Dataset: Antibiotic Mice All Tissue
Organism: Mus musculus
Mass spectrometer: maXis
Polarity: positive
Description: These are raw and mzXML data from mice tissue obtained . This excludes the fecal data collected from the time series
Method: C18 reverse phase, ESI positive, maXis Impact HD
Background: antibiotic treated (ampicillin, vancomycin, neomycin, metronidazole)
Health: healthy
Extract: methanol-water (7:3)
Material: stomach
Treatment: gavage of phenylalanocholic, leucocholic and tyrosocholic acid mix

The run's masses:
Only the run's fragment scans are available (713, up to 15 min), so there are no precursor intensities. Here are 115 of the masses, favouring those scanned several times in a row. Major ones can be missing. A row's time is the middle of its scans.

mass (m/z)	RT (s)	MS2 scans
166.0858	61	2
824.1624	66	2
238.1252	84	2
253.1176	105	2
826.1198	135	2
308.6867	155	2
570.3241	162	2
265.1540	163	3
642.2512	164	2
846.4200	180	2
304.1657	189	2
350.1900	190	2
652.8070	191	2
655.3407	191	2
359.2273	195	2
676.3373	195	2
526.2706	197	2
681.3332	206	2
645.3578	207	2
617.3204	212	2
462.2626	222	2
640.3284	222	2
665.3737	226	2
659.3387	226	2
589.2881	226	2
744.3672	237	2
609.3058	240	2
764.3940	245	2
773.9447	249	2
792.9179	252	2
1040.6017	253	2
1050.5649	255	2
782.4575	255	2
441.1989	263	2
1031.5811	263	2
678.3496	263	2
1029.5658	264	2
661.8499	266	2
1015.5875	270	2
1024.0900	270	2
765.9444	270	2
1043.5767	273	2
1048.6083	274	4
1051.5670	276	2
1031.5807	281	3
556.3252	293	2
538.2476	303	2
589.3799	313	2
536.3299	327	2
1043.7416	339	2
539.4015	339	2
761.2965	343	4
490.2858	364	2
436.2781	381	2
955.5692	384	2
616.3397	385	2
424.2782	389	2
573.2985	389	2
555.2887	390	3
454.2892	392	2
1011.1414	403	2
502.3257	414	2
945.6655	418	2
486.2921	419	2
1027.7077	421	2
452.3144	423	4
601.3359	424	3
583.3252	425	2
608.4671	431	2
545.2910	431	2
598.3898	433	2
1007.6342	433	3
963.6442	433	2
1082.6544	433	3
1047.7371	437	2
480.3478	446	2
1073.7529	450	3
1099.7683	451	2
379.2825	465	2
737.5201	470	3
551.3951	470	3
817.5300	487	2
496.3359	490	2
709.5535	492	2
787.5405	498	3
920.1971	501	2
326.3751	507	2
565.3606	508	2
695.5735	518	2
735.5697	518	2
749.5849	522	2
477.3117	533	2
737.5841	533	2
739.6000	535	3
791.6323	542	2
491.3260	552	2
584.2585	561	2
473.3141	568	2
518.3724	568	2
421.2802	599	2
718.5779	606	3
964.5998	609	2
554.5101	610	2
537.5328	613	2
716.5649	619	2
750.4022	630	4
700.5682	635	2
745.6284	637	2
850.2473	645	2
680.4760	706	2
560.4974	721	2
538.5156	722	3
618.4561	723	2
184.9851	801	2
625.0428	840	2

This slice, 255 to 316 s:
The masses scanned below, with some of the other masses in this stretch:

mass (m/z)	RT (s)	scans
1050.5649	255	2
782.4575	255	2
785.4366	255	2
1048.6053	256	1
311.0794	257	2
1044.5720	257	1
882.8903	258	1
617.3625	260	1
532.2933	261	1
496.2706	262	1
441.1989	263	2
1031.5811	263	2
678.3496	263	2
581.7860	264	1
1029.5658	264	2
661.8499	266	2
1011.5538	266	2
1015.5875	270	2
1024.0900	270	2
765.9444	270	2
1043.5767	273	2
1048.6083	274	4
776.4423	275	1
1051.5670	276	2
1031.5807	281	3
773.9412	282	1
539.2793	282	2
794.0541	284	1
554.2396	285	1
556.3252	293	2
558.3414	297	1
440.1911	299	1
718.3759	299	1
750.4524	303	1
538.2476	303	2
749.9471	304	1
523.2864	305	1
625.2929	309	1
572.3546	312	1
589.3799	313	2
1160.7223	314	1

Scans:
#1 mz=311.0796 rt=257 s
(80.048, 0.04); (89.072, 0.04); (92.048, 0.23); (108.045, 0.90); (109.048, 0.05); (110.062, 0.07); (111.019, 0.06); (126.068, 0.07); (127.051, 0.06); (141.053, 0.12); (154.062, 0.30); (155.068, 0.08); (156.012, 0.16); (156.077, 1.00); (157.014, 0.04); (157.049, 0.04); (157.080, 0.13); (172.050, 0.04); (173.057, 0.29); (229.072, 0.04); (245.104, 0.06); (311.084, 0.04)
Level 2: Sulfadimethoxine | C12H14N4O4S | [M+H]+ | COc1cc(NS(=O)(=O)c2ccc(N)cc2)nc(OC)n1 Ambiguous: Sulfadoxine (COc1ncnc(NS(=O)(=O)c2ccc(N)cc2)c1OC) fits too.
Fragment ions: 245.104: C12H13N4O2+ (H2O2S lost) | 156.012: C6H6NO2S+ | 141.053: C7H9O3+ | 127.051: C5H7N2O2+ | 108.045: C6H6NO+ | 92.048: C6H6N+

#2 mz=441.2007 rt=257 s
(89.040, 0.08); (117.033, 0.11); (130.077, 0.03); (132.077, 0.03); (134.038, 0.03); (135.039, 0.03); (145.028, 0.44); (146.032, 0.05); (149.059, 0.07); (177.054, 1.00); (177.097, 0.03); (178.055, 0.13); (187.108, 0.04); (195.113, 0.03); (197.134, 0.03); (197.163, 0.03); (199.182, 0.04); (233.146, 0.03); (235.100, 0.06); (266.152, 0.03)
[M+H]+ of C24H28N2O6, probably Diferuloyl putrescine, COc1cc(C=CC(=O)NCCCCNC(=O)C=Cc2ccc(O)c(OC)c2)ccc1O. Class: Cinnamic acids and derivatives.
Fragment ions: 177.054: C10H9O3+ feruloyl acylium | 149.059: C9H9O2+ | 145.028: C9H5O2+ | 117.033: C8H5O+ | 89.040: C7H5+
Chance of each structure for C24H28N2O6 [M+H]+: Diferuloyl putrescine, COc1cc(C=CC(=O)NCCCCNC(=O)C=Cc2ccc(O)c(OC)c2)ccc1O 0.82 | other 0.18

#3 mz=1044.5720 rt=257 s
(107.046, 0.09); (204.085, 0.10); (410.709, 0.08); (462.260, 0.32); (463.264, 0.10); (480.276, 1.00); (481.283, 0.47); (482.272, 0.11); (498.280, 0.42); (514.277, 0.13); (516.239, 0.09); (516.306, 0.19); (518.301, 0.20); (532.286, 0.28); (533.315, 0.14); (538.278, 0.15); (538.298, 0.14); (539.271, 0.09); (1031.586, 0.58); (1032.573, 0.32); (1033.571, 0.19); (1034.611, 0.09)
Ion formula probably C52H90N3O14S2+. Another ion of the same compound would help confirm this.
Fragment ions: 107.046: C2H7N2O3+

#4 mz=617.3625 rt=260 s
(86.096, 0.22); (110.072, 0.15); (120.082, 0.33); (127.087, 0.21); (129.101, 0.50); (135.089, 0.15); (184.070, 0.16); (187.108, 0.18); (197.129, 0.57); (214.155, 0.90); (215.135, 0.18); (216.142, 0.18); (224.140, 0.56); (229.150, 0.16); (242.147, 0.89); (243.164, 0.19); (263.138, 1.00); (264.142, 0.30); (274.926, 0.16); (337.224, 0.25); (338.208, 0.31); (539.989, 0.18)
Small ions: 86.096 C5H12N+. No formula scored well. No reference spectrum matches.

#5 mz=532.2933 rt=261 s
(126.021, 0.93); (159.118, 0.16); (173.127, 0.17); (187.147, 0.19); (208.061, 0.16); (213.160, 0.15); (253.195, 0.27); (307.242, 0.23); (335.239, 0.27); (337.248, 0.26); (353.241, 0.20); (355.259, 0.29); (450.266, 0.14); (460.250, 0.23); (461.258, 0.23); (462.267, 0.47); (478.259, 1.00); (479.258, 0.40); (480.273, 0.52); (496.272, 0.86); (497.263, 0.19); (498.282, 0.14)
Ion formula probably C26H46NO8S+.
Fragment ions: 496.272: C26H42NO6S+ (2 H2O lost) | 478.259: C26H40NO5S+ (3 H2O lost) | 460.250: C26H38NO4S+ | 450.266: C25H40NO4S+ | 355.259: C24H35O2+ | 337.248: C24H33O+ | 187.147: C14H19+ | 159.118: C9H19S+ | 126.021: C2H8NO3S+
Chance of each structure for C26H45NO8S [M+H]+: CC(CCC(=O)NCCS(=O)(=O)O)C1CCC2(O)C3C(O)CC4CC(O)CC(O)C4(C)C3CCC12C 0.15 | CC(CCC(=O)NCCS(=O)(=O)O)C1CCC2C3C(O)CC4C(O)C(O)CCC4(C)C3CC(O)C12C 0.15 | CCC12CCC(O)CC1C(O)C(O)C1C3CCC(C(C)CCC(=O)NCCS(=O)(=O)O)C3C(O)CC12 0.09 | CC(CC(O)C(=O)NCCS(=O)(=O)O)C1CC(O)C2C3C(O)CC4CC(O)CCC4(C)C3CCC12C 0.03 | other 0.58

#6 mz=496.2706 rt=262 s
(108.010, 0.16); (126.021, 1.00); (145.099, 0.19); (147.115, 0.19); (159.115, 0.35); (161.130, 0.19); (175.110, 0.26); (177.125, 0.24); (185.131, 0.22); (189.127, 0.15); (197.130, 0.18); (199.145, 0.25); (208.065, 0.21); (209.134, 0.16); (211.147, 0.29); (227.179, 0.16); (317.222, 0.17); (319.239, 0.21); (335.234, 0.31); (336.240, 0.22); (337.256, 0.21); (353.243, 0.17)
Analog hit: taurohyocholic acid | CC(CCC(=O)NCCS(=O)(=O)O)C1CCC2C3C(O)C(O)C4CC(O)CCC4(C)C3CCC12C | [M+H-H2O]+ | delta -2.0157 | -H2. That gives C26H42NO6S+. The link is tentative.
Fragment ions: 353.243: C24H33O2+ | 336.240: C16H34NO6+ | 335.234: C24H31O+ | 319.239: C24H31+ | 317.222: C24H29+ | 227.179: C17H23+ | 211.147: C16H19+ | 209.134: C13H21S+ | 199.145: C15H19+ | 197.130: C15H17+ | 189.127: C13H17O+ | 185.131: C14H17+ | 177.125: C12H17O+ | 175.110: C12H15O+ | 161.130: C12H17+ | 159.115: C12H15+ | 147.115: C11H15+ | 145.099: C11H13+ | 126.021: C2H8NO3S+

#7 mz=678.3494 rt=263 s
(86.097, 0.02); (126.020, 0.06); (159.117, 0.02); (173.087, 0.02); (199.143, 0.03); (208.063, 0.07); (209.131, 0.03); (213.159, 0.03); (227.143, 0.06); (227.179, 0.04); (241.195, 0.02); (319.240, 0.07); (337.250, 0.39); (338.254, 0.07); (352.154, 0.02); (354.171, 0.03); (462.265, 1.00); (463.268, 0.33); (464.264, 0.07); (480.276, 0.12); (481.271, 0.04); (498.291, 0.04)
Likely formula C32H55NO12S ([M+H]+, ion C32H56NO12S+). Class: Steroids and steroid derivatives.
Fragment ions: 462.265: C22H40NO9+ | 337.250: C24H33O+ | 319.240: C24H31+ | 208.063: C7H14NO4S+ | 126.020: C2H8NO3S+
Chance of each structure for C32H55NO12S [M+H]+: CC(CCC(=O)NCCS(=O)(=O)O)C1CCC2C3C(O)CC4CC(OC5OC(CO)C(O)C(O)C5O)CCC4(C)C3CC(O)C12C 0.43 | other 0.57

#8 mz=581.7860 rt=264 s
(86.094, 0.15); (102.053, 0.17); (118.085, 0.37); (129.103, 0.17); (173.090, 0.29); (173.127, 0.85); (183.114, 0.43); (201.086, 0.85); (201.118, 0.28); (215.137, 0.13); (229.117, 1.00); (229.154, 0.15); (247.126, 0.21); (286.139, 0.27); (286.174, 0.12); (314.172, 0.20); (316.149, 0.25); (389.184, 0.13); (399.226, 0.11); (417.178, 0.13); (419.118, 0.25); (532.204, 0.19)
Small ions: 129.103 C6H13N2O+, 118.085 C5H12NO2+, 102.053 C4H8NO2+, 86.094 C5H12N+. No formula scored well. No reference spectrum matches.

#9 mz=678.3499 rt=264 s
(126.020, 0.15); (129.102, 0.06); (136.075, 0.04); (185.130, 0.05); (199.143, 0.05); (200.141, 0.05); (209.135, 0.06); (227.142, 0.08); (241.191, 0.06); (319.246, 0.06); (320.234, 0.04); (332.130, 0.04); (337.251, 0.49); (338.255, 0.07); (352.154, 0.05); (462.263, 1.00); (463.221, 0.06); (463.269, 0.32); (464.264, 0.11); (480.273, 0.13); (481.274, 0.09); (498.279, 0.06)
Tentatively CC(CCC(=O)NCCS(=O)(=O)O)C1CCC2C3C(O)CC4CC(OC5OC(CO)C(O)C(O)C5O)CCC4(C)C3CC(O)C12C or a related isomer (C32H55NO12S, [M+H]+). Class: Steroids and steroid derivatives.
Fragment ions: 498.279: C29H40NO6+ | 320.234: C23H30N+ | 227.142: C16H19O+ | 200.141: C14H18N+ | 185.130: C14H17+ | 136.075: C8H10NO+ | 126.020: C2H8NO3S+
Chance of each structure for C32H55NO12S [M+H]+: CC(CCC(=O)NCCS(=O)(=O)O)C1CCC2C3C(O)CC4CC(OC5OC(CO)C(O)C(O)C5O)CCC4(C)C3CC(O)C12C 0.43 | other 0.57

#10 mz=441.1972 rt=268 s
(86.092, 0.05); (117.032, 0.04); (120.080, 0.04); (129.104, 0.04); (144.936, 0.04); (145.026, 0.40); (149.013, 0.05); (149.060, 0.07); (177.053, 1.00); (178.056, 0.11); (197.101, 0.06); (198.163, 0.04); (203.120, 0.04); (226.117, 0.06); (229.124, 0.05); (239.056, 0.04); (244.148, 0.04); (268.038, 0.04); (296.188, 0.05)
[M+H]+ of C24H28N2O6, probably Diferuloyl putrescine, COc1cc(C=CC(=O)NCCCCNC(=O)C=Cc2ccc(O)c(OC)c2)ccc1O. Class: Cinnamic acids and derivatives.
Fragment ions: 197.101: C7H17O6+ | 177.053: C10H9O3+ feruloyl acylium | 149.060: C9H9O2+
Chance of each structure for C24H28N2O6 [M+H]+: Diferuloyl putrescine, COc1cc(C=CC(=O)NCCCCNC(=O)C=Cc2ccc(O)c(OC)c2)ccc1O 0.81 | other 0.19

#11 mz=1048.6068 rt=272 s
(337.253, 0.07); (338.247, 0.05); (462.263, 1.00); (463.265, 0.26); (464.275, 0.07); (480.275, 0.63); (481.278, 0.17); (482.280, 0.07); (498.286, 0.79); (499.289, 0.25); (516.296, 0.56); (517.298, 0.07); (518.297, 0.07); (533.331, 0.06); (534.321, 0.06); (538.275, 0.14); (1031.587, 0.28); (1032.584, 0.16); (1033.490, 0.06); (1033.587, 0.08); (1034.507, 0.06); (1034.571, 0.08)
Ion formula C52H94N3O14S2+; adduct and structure open. Another ion of the same compound would help confirm this.
Fragment ions: 1032.584: C51H90N3O14S2+ (CH4 lost) | 1031.587: C52H91N2O14S2+ (NH3 lost)

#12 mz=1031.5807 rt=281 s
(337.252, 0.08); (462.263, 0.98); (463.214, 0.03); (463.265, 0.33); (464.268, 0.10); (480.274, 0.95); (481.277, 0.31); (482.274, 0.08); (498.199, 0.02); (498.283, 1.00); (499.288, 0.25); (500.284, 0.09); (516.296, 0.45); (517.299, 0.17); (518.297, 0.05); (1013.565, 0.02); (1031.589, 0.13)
Ion formula C52H91N2O14S2+; adduct and structure open. Class: Steroids and steroid derivatives.

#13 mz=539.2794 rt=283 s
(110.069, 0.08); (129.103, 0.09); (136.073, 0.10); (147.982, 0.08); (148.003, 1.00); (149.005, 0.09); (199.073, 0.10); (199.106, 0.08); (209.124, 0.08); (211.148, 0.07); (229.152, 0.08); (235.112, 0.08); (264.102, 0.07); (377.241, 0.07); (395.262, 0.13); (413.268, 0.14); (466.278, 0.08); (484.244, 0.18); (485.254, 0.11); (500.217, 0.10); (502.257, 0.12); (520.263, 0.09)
Ion formula probably C26H45NNaO7S+. The selected precursor is its M+1 isotope peak.

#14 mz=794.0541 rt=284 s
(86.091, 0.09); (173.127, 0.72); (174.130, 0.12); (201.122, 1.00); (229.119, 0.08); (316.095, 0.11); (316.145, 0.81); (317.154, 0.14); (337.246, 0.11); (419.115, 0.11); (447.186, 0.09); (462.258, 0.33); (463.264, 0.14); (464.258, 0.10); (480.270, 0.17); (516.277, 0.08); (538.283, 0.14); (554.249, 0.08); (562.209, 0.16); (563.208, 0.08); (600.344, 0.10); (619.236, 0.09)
No formula scored well. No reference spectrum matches.

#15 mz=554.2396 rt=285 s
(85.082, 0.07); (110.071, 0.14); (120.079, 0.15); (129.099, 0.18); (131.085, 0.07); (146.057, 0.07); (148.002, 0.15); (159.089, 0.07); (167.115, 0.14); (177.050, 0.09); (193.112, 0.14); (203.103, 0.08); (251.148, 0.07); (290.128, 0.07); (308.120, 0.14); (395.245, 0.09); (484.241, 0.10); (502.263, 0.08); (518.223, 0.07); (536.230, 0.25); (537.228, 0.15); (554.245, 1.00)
Losses from the precursor: H2O to 536.230, 2 H2O to 518.223. No formula scored well. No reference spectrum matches.

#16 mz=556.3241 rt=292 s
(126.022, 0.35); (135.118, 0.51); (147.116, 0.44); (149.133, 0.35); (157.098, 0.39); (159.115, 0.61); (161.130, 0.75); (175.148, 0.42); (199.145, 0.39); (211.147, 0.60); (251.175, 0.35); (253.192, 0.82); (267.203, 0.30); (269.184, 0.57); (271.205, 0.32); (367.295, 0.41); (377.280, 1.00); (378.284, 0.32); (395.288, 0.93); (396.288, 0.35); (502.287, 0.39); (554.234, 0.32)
Likely formula C29H49NO7S ([M+H]+, ion C29H50NO7S+). Class: Steroids and steroid derivatives.
Fragment ions: 377.280: C27H37O+ | 367.295: C26H39O+ | 253.192: C19H25+ | 251.175: C19H23+ | 211.147: C16H19+ | 175.148: C13H19+ | 161.130: C12H17+ | 159.115: C12H15+ | 149.133: C11H17+ | 147.116: C11H15+ | 126.022: C2H8NO3S+
Chance of each structure for C29H49NO7S [M+H]+: CC(=CCCC(C)C1CCC2C3C(O)C(O)C4CC(O)CCC4(C)C3CCC12C)C(=O)NCCS(=O)(=O)O (in silico) 0.07 | CC(CCCC(C)C1CCC2C3C(=O)CC4CC(O)CCC4(C)C3CC(O)C12C)C(=O)NCCS(=O)(=O)O (in silico) 0.03 | other 0.90

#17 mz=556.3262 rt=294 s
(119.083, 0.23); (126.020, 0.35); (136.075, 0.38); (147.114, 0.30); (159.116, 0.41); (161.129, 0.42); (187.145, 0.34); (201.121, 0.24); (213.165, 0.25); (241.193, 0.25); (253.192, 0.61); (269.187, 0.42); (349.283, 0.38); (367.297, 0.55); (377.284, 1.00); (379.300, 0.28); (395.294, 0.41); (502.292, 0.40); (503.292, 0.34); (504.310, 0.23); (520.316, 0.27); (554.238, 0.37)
Likely formula C29H49NO7S ([M+H]+, ion C29H50NO7S+). Class: Steroids and steroid derivatives.
Fragment ions: 502.292: C29H44NO4S+ (3 H2O lost) | 269.187: C19H25O+ | 253.192: C19H25+ | 241.193: C18H25+ | 187.145: C14H19+ | 159.116: C12H15+ | 136.075: C8H10NO+ | 126.020: C2H8NO3S+ | 119.083: C9H11+
Chance of each structure for C29H49NO7S [M+H]+: CC(=CCCC(C)C1CCC2C3C(O)C(O)C4CC(O)CCC4(C)C3CCC12C)C(=O)NCCS(=O)(=O)O (in silico) 0.07 | CC(CCCC(C)C1CCC2C3C(=O)CC4CC(O)CCC4(C)C3CC(O)C12C)C(=O)NCCS(=O)(=O)O (in silico) 0.03 | other 0.90

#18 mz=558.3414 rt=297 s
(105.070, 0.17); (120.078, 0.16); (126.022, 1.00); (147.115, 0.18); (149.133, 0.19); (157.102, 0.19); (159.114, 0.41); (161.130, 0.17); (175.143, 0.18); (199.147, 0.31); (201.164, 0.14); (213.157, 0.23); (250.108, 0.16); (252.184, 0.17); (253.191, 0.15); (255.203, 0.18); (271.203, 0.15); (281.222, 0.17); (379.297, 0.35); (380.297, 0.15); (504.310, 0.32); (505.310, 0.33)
Likely formula C29H51NO7S ([M+H]+, ion C29H52NO7S+). Class: Steroids and steroid derivatives. A better scan would help confirm this.
Fragment ions: 504.310: C29H46NO4S+ (3 H2O lost) | 281.222: C21H29+ | 271.203: C19H27O+ | 253.191: C19H25+ | 199.147: C15H19+ | 161.130: C12H17+ | 149.133: C11H17+ | 147.115: C11H15+ | 126.022: C2H8NO3S+ | 120.078: C8H10N+ | 105.070: C8H9+
Chance of each structure for C29H51NO7S [M+H]+: CC(CCCC(C)C1CCC2C3C(O)CC4CC(O)CC(O)C4(C)C3CCC12C)C(=O)NCCS(=O)(=O)O 0.07 | CC(CCCC(C)C1CCC2C3C(O)CC4CC(O)CCC4(C)C3CC(O)C12C)C(=O)NCCS(=O)(=O)O 0.03 | other 0.90

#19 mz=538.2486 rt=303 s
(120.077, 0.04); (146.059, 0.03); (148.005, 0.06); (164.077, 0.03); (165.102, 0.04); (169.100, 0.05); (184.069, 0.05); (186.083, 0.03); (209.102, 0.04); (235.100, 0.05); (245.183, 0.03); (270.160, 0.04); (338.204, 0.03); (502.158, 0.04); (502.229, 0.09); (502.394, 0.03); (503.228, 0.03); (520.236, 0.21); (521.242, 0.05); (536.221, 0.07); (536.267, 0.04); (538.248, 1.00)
Losses from the precursor: H2O to 520.236, 2 H2O to 502.229. No formula scored well. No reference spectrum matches.

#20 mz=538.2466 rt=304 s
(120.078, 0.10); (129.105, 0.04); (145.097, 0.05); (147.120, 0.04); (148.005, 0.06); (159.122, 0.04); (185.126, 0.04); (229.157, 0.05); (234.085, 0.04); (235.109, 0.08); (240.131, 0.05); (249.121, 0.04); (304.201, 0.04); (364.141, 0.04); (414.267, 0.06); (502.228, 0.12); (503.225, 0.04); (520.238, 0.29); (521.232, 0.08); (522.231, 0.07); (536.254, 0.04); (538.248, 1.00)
Losses from the precursor: H2O to 520.238, 2 H2O to 502.228. No formula scored well. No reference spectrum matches.

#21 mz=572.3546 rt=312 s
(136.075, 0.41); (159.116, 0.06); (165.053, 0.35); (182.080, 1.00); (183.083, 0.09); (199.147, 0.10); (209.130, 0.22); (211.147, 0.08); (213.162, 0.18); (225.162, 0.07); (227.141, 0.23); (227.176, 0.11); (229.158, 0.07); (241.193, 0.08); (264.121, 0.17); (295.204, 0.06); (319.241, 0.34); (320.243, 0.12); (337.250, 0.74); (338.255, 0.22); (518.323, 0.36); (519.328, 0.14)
C33H49NO7, seen as [M+H]+. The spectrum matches Tyr-CA, CC(CCC(=O)NC(Cc1ccc(O)cc1)C(=O)O)C1CCC2C3C(O)CC4CC(O)CCC4(C)C3CC(O)C12C (MSI level 2). No standard was run, so an isomer is possible.
Fragment ions: 518.323: C33H44NO4+ (3 H2O lost) | 337.250: C24H33O+ | 319.241: C24H31+ | 295.204: C21H27O+ | 264.121: C14H18NO4+ | 241.193: C18H25+ | 229.158: C16H21O+ | 227.141: C16H19O+ | 225.162: C17H21+ | 213.162: C16H21+ | 211.147: C16H19+ | 209.130: C16H17+ | 199.147: C15H19+ | 182.080: C9H12NO3+ | 165.053: C9H9O3+ | 159.116: C12H15+ | 136.075: C8H10NO+ tyrosine immonium

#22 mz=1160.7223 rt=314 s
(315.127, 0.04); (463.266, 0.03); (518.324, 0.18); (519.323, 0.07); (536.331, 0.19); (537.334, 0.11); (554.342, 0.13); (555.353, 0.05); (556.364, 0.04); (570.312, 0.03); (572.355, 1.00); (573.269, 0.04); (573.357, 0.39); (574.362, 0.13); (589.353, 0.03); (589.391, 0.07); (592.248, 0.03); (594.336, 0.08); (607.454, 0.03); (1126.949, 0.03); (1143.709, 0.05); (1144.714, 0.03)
Elutes with scan 21, and the two masses fit one molecule, C33H49NO7, as [M+H]+ there and [2M+NH4]+ here. That would make the ion C66H102N3O14+.

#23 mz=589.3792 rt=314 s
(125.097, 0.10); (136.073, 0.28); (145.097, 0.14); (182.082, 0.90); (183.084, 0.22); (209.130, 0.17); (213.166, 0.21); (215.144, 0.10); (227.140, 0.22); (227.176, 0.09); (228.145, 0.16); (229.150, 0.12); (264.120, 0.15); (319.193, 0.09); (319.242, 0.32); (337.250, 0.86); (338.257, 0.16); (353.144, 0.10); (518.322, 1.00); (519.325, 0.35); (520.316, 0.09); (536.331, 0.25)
Elutes with scan 21, and together they fit one molecule, C33H49NO7, as [M+H]+ there and [M+NH4]+ here. Likely Tyr-CA, CC(CCC(=O)NC(Cc1ccc(O)cc1)C(=O)O)C1CCC2C3C(O)CC4CC(O)CCC4(C)C3CC(O)C12C or a close isomer (C33H49NO7, [M+NH4]+). Class: Steroids and steroid derivatives.
Fragment ions: 536.331: C33H46NO5+ (2 H2O + NH3 lost) | 518.322: C33H44NO4+ | 319.242: C24H31+ | 264.120: C14H18NO4+ | 145.097: C6H13N2O2+ | 136.073: C8H10NO+ | 125.097: C8H13O+
Chance of each structure for C33H49NO7 [M+NH4]+: Tyr-CA, CC(CCC(=O)NC(Cc1ccc(O)cc1)C(=O)O)C1CCC2C3C(O)CC4CC(O)CCC4(C)C3CC(O)C12C 0.23 | other 0.77

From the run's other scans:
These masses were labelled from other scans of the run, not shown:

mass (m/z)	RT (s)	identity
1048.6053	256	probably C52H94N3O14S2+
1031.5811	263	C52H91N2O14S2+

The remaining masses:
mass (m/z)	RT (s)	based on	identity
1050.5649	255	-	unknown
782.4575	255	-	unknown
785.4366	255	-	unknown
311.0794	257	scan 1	putatively Sulfadimethoxine or an isomer, C12H14N4O4S [M+H]+, often an added standard
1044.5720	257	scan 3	tentatively C52H90N3O14S2+
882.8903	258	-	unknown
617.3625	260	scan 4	unknown
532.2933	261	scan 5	tentatively C26H46NO8S+
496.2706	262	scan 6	C26H42NO6S+
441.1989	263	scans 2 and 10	likely Diferuloyl putrescine, C24H28N2O6 [M+H]+
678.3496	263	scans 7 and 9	tentatively CC(CCC(=O)NCCS(=O)(=O)O)C1CCC2C3C(O)CC4CC(OC5OC(CO)C(O)C(O)C5O)CCC4(C)C3CC(O)C12C or an isomer, C32H55NO12S [M+H]+
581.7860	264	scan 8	unknown
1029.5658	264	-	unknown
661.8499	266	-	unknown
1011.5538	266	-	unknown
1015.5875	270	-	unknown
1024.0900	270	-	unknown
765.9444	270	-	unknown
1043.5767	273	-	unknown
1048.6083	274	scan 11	probably C52H94N3O14S2+
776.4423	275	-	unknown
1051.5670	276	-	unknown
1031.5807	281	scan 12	C52H91N2O14S2+
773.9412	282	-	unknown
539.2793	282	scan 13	perhaps an isotope peak of C26H45NNaO7S+
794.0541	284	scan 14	unknown
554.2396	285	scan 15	unknown
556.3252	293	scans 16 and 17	probably C29H49NO7S [M+H]+
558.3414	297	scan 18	probably C29H51NO7S [M+H]+
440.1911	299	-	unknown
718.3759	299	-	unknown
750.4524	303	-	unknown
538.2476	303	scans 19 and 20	unknown
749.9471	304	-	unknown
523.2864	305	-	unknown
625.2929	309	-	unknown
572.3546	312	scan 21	putatively Tyr-CA, C33H49NO7 [M+H]+
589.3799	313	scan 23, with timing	probably [M+NH4]+ of the molecule that gives 572.3546 (putatively Tyr-CA)
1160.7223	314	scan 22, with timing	probably [2M+NH4]+ of the molecule that gives 572.3546 (putatively Tyr-CA)

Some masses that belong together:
- At 312 s, 3 masses probably come from one molecule, putatively Tyr-CA (C33H49NO7): 572.3546 [M+H]+, 589.3799 [M+NH4]+ and 1160.7223 [2M+NH4]+.